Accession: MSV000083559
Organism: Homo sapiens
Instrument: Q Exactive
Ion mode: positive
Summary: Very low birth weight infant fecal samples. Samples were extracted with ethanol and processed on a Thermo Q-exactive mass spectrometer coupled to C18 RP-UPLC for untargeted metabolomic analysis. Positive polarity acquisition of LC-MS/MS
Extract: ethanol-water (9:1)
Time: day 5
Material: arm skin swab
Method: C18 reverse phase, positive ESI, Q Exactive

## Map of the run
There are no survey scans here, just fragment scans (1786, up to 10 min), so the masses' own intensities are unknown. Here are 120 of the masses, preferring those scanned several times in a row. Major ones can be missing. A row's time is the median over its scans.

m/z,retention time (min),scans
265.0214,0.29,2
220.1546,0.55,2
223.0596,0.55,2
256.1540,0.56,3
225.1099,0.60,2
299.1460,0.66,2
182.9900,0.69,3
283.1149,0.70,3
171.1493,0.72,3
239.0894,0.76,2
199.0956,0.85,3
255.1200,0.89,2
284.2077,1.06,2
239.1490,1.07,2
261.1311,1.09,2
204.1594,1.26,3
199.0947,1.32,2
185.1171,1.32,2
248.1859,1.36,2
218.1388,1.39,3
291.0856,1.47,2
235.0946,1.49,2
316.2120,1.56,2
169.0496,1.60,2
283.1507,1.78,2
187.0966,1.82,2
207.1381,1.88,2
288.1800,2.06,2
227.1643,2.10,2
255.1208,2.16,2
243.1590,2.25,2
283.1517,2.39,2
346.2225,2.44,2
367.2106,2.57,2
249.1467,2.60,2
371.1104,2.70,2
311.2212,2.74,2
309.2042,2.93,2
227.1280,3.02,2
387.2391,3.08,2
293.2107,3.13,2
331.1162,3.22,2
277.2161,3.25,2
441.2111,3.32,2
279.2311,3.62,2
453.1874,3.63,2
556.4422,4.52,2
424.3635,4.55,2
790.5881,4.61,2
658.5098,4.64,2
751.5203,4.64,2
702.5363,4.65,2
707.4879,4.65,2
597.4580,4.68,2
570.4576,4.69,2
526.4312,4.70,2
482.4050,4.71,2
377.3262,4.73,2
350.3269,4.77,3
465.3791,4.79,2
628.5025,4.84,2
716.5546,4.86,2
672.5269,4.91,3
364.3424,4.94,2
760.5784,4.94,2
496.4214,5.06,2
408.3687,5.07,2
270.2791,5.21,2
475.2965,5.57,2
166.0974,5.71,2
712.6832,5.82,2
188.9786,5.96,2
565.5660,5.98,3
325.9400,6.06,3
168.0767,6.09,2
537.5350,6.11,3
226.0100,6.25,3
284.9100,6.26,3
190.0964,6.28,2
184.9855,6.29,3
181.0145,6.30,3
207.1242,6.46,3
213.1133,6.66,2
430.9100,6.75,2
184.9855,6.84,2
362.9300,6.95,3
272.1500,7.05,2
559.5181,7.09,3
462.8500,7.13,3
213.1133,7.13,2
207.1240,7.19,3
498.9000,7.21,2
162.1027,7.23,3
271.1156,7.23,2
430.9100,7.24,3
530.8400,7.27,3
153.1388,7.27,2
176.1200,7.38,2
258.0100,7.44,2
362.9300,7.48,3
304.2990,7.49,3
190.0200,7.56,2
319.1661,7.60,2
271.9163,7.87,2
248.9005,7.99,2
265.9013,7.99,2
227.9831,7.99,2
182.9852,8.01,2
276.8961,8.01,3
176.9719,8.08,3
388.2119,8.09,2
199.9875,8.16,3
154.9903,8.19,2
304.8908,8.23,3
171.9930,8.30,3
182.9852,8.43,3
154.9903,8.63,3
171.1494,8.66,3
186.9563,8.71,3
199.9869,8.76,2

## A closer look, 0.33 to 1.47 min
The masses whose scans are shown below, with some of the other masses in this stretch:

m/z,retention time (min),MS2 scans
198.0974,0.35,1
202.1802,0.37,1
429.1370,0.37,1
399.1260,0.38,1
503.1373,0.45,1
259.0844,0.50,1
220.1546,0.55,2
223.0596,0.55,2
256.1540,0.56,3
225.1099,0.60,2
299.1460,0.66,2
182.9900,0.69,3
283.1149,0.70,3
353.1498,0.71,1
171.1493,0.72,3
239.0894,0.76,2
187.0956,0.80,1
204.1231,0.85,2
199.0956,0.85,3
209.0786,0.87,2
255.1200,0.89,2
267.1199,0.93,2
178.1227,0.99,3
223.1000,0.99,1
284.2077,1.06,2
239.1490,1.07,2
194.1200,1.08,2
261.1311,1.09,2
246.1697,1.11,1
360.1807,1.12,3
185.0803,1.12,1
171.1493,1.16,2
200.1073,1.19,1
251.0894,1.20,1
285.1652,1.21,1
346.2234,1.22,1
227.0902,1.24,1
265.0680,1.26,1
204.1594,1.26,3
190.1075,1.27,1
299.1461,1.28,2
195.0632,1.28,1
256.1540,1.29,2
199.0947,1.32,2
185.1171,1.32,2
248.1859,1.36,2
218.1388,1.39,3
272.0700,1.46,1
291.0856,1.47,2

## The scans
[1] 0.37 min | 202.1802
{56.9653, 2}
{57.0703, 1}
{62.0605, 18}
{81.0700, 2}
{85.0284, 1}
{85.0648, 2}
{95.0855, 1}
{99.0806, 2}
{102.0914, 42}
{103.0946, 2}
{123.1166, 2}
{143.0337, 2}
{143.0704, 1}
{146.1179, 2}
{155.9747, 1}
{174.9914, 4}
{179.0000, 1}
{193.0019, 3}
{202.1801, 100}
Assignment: Level 3: C11H23NO2 | [M+H]+ | 4-Hydroxy-1-(2-hydroxyethyl)-2,2,6,6-tetramethylpiperidine or isomer | CC1(C)CC(O)CC(C)(C)N1CCO.
Fragment ions: 202.1801 = C11H24NO2+ (precursor) | 146.1179 = C7H16NO2+ | 123.1166 = C9H15+ | 102.0914 = C5H12NO+ | 85.0648 = C5H9O+ | 81.0700 = C6H9+ | 62.0605 = C2H8NO+

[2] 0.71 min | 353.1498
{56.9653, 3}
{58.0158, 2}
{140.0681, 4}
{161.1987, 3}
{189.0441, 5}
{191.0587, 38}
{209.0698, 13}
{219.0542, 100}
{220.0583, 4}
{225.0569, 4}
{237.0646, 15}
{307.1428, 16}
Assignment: C20H21N2O4+ fits the precursor's mass; [M+H]+ of C20H20N2O4. Structure not assigned.
Fragment ions: 307.1428 = C19H19N2O2+ | 237.0646 = C14H9N2O2+ | 209.0698 = C13H9N2O+ | 191.0587 = C10H9NO3+•

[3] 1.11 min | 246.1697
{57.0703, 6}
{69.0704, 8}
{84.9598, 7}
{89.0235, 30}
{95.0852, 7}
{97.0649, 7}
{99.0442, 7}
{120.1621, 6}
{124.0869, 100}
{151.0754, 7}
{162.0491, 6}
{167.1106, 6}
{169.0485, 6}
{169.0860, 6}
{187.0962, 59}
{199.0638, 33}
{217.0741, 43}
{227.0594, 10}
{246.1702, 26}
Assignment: Ion C12H24NO4+, likely [M]+ of C12H24NO4; structure open.

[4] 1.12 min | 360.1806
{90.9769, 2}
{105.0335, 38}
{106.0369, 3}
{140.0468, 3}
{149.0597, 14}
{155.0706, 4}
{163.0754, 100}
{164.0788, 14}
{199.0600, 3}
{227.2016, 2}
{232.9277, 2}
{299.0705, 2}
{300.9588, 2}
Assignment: Tentatively Di(propylene glycol) dibenzoate, CC(COCC(C)OC(=O)c1ccccc1)OC(=O)c1ccccc1 (C20H22O5, [M+NH4]+). Likely class: Benzene and substituted derivatives.
Ranked candidates for C20H22O5 [M+NH4]+: Di(propylene glycol) dibenzoate, CC(COCC(C)OC(=O)c1ccccc1)OC(=O)c1ccccc1, p=0.62 | 2-(2-benzoyloxypropoxy)propyl benzoate, CC(COC(=O)c1ccccc1)OCC(C)OC(=O)c1ccccc1, p=0.14 | 2-(1-benzoyloxypropan-2-yloxy)propyl benzoate, CC(COC(=O)c1ccccc1)OC(C)COC(=O)c1ccccc1, p=0.06 | 3-(3-benzoyloxypropoxy)propyl benzoate, O=C(OCCCOCCCOC(=O)c1ccccc1)c1ccccc1, p=0.04 | other, p=0.14
Fragment ions: 163.0754 = C10H11O2+ | 149.0597 = C9H9O2+ | 105.0335 = C7H5O+

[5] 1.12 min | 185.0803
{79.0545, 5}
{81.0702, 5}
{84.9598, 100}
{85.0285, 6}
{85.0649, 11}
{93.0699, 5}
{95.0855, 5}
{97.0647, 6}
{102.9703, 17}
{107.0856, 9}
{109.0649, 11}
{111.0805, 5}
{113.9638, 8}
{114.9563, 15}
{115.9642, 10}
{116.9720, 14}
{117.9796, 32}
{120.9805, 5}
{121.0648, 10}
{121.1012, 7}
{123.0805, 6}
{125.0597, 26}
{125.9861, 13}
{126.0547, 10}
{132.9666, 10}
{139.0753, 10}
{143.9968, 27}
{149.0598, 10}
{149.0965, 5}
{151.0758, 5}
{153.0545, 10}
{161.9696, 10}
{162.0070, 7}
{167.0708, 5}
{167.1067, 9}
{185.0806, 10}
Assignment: Ion C9H13O4+, likely [M+H]+ of C9H12O4; structure open. Some main peaks are unassigned, so the spectrum may be mixed.

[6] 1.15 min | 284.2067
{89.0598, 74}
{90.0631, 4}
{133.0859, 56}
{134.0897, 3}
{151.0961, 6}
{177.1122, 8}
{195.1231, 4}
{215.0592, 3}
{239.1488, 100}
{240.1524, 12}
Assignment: Tentatively 3,6,9,12,15-Pentaoxaheptadecan-1-ol, CCOCCOCCOCCOCCOCCO (C12H26O6, [M+NH4]+).
Ranked candidates for C12H26O6 [M+NH4]+: 3,6,9,12,15-Pentaoxaheptadecan-1-ol, CCOCCOCCOCCOCCOCCO, p=0.55 | other, p=0.45
Fragment ions: 239.1488 = C10H23O6+ | 195.1231 = C8H19O5+ | 151.0961 = C6H15O4+ | 133.0859 = C6H13O3+ | 89.0598 = C4H9O2+

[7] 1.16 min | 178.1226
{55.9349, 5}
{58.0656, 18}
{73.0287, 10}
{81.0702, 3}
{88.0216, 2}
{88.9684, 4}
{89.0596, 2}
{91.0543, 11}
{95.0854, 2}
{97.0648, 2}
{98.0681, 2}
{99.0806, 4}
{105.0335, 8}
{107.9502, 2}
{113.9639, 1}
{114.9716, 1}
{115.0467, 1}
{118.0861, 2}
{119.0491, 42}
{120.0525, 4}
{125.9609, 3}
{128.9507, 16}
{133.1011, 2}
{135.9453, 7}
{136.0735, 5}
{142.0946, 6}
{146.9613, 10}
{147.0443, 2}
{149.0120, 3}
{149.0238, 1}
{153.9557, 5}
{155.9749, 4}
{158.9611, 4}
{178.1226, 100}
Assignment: Ion C11H16NO+, likely [M]+ of C11H16NO; structure open.
Ranked candidates for C11H16NO [M]+: trimethyl(phenacyl)azanium, C[N+](C)(C)CC(=O)c1ccccc1, p=0.51 | other, p=0.49
Fragment ions: 178.1226 = C11H16NO+ (precursor) | 133.1011 = C10H13+ | 119.0491 = C8H7O+ | 105.0335 = C7H5O+ | 99.0806 = C6H11O+ | 97.0648 = C6H9O+ | 95.0854 = C7H11+ | 91.0543 = C7H7+ | 81.0702 = C6H9+ | 58.0656 = C3H8N+

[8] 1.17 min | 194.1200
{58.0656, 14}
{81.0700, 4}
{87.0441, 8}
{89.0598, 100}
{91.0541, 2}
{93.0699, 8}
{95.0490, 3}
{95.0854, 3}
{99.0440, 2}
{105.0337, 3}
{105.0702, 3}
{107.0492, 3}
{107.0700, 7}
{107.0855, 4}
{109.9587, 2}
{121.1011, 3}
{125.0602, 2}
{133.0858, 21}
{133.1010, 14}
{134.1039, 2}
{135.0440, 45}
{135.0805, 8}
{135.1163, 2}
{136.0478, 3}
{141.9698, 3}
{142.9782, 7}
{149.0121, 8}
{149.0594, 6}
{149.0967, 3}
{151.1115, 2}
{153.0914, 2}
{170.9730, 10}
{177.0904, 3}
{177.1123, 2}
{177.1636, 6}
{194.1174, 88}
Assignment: Ion C11H16NO2+, likely [M+H]+ of C11H15NO2; structure open.
Fragment ions: 194.1174 = C11H16NO2+ (precursor) | 149.0594 = C9H9O2+ | 135.0805 = C9H11O+ | 135.0440 = C8H7O2+ | 133.1010 = C10H13+ | 93.0699 = C7H9+ | 87.0441 = C4H7O2+ | 58.0656 = C3H8N+

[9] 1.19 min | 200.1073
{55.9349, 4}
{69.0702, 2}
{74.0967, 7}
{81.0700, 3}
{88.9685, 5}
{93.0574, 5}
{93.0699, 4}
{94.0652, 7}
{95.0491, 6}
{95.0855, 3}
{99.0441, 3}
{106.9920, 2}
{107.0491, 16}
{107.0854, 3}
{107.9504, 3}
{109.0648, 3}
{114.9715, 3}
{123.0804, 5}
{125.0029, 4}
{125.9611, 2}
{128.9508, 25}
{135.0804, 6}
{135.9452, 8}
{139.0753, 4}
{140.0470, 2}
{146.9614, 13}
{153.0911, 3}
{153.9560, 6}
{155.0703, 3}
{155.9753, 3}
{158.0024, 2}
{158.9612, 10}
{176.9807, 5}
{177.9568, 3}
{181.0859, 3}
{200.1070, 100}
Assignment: Ion C13H14NO+, likely [M+H]+ of C13H13NO; structure open.

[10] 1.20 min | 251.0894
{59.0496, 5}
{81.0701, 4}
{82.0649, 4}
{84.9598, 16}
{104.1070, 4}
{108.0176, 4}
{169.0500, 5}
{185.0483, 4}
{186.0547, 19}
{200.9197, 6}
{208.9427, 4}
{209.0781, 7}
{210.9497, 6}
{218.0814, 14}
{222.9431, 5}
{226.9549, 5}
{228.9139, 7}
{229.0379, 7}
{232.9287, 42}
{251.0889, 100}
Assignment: Ion formula probably C11H16NaO5+. A better scan would help confirm this.

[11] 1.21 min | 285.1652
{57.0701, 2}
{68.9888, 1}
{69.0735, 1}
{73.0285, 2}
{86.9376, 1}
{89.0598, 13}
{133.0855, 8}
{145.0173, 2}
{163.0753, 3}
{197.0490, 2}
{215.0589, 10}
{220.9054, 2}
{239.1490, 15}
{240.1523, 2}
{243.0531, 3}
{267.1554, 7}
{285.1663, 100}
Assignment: Mass differences fit H2O to 267.1554. By mass alone: 89.0598 C4H9O2+, 73.0285 C3H5O2+, 57.0701 C4H9+. Possible markers: 89.0598 (polyethylene glycol unit).

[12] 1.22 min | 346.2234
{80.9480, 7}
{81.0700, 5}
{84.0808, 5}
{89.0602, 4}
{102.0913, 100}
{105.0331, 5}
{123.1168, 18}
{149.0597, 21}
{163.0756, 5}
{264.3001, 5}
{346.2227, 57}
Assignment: Ion formula probably C17H32NO6+.
Fragment ions: 346.2227 = C17H32NO6+ (precursor) | 163.0756 = C10H11O2+ | 149.0597 = C9H9O2+ | 123.1168 = C9H15+ | 105.0331 = C7H5O+ | 102.0913 = C5H12NO+ | 89.0602 = C4H9O2+ | 84.0808 = C5H10N+ | 81.0700 = C6H9+

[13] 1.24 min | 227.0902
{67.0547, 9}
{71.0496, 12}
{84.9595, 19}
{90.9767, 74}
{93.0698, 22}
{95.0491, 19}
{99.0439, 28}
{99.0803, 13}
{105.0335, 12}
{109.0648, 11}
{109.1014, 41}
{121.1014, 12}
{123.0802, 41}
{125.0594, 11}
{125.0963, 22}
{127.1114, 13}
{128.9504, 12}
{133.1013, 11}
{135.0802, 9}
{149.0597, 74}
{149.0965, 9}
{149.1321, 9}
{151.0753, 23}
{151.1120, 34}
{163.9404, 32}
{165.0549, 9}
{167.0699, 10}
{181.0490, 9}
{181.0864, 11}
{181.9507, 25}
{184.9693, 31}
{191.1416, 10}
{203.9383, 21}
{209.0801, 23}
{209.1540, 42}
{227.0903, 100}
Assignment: Ion C11H15O5+, likely [M+H]+ of C11H14O5; structure open. A better scan would help confirm this.
Fragment ions: 227.0903 = C11H15O5+ (precursor) | 209.0801 = C11H13O4+ | 181.0864 = C10H13O3+ | 181.0490 = C9H9O4+ | 167.0699 = C9H11O3+ | 165.0549 = C9H9O3+ | 151.0753 = C9H11O2+ | 149.0965 = C10H13O+ | 149.0597 = C9H9O2+ | 135.0802 = C9H11O+ | 127.1114 = C8H15O+ | 125.0963 = C8H13O+ | 125.0594 = C7H9O2+ | 123.0802 = C8H11O+ | 121.1014 = C9H13+ | 109.1014 = C8H13+ | 109.0648 = C7H9O+ | 105.0335 = C7H5O+ | 99.0803 = C6H11O+ | 99.0439 = C5H7O2+ | 95.0491 = C6H7O+ | 93.0698 = C7H9+ | 71.0496 = C4H7O+ | 67.0547 = C5H7+

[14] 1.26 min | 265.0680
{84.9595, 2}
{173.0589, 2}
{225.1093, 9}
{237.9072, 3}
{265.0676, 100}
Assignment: Ion formula C11H14NaO6+; adduct and structure open. This ion alone may not settle the call.

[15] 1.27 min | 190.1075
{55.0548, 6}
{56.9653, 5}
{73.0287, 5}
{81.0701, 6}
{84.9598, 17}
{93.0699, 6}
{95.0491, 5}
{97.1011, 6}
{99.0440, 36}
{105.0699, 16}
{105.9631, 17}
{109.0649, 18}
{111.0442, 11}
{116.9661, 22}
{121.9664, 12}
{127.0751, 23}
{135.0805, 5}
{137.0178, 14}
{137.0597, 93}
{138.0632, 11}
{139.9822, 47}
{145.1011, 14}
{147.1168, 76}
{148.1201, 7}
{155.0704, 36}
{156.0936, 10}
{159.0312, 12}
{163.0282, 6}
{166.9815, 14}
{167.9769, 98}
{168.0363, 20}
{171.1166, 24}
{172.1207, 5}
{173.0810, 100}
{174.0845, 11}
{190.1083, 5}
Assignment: Ion formula C8H16NO4+; adduct and structure open. A better scan would help confirm this. Some main peaks are unassigned, so the spectrum may be mixed.

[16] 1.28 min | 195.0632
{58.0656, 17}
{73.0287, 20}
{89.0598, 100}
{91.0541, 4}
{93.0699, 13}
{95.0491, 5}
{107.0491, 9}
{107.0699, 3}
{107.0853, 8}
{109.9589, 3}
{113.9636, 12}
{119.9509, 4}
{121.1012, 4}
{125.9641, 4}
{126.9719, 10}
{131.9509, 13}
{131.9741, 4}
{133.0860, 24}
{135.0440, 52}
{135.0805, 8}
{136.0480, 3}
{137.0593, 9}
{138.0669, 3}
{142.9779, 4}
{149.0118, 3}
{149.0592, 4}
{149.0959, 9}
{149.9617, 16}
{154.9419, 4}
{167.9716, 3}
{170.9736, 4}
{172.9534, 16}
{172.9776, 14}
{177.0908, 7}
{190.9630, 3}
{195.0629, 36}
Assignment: Ion formula probably C8H12NaO4+. A better scan would help confirm this.
Fragment ions: 195.0629 = C8H12NaO4+ (precursor) | 137.0593 = C8H9O2+ | 135.0440 = C8H7O2+ | 107.0491 = C7H7O+ | 95.0491 = C6H7O+ | 93.0699 = C7H9+ | 89.0598 = C4H9O2+ | 73.0287 = C3H5O2+

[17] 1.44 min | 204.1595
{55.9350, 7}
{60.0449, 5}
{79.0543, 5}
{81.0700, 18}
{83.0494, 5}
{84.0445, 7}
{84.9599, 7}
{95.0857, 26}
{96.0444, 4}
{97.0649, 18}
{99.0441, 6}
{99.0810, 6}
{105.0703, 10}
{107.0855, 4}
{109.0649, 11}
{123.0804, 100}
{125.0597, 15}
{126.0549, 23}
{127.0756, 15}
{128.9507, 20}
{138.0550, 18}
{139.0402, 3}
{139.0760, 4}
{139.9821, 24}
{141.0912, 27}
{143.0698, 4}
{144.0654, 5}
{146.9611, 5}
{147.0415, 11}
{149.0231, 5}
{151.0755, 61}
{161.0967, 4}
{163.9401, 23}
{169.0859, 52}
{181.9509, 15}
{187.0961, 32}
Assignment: Ion C10H22NO3+, likely [M+NH4]+ of C10H18O3; structure open. Some main peaks are unassigned, so the spectrum may be mixed.

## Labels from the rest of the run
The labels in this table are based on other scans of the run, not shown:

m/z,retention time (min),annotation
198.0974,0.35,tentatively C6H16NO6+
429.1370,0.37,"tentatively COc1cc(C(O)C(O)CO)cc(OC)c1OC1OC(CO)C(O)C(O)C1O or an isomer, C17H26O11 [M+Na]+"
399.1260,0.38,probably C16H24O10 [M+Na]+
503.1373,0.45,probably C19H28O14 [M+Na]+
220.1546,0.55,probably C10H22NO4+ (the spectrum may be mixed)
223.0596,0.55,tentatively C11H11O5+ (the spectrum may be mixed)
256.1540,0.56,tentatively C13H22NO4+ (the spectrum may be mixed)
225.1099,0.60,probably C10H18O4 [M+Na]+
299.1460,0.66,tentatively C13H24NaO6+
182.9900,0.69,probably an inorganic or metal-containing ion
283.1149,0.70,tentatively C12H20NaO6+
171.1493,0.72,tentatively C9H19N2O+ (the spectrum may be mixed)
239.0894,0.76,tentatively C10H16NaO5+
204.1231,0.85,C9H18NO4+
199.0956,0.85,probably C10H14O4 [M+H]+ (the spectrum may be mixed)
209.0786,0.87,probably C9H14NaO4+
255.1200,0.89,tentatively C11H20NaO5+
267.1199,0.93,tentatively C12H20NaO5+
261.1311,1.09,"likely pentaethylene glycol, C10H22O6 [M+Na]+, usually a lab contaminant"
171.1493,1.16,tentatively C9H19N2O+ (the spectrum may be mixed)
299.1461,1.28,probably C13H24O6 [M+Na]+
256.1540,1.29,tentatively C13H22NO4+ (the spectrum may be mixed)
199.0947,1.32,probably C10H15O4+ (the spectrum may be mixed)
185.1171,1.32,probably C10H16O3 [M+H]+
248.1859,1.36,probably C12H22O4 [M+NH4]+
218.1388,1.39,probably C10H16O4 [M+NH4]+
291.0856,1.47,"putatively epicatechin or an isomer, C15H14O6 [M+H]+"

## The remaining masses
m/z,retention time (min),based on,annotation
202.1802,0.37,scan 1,"tentatively 4-Hydroxy-1-(2-hydroxyethyl)-2,2,6,6-tetramethylpiperidine or an isomer, C11H23NO2 [M+H]+, usually a lab contaminant"
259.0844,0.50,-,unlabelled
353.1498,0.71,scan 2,probably C20H20N2O4 [M+H]+
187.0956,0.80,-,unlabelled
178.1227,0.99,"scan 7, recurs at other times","probably C11H16NO [M]+ (perhaps background, or a peak's tail)"
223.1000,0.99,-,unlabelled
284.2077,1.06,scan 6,"tentatively 3,6,9,12,15-Pentaoxaheptadecan-1-ol, C12H26O6 [M+NH4]+, usually a lab contaminant"
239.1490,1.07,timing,"probably [M+H]+ of the molecule that gives 261.1311 (likely pentaethylene glycol), usually a lab contaminant"
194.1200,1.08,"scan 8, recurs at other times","probably C11H15NO2 [M+H]+ (perhaps background, or a peak's tail)"
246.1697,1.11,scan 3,probably C12H24NO4 [M]+
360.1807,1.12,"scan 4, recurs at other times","tentatively Di(propylene glycol) dibenzoate, C20H22O5 [M+NH4]+, usually a lab contaminant (perhaps background, or a peak's tail)"
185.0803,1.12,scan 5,probably C9H12O4 [M+H]+ (the spectrum may be mixed)
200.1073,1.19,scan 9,probably C13H13NO [M+H]+
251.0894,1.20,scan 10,tentatively C11H16NaO5+
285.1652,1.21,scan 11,unlabelled
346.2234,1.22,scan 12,tentatively C17H32NO6+
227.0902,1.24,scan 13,probably C11H14O5 [M+H]+
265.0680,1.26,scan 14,probably C11H14NaO6+
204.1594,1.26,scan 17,probably C10H18O3 [M+NH4]+ (the spectrum may be mixed)
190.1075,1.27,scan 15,probably C8H16NO4+ (the spectrum may be mixed)
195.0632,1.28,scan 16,tentatively C8H12NaO4+
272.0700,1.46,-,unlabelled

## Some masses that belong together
- At 1.09 min, 2 masses probably come from one molecule, likely pentaethylene glycol (C10H22O6), usually a lab contaminant: 261.1311 [M+Na]+ and 239.1490 [M+H]+.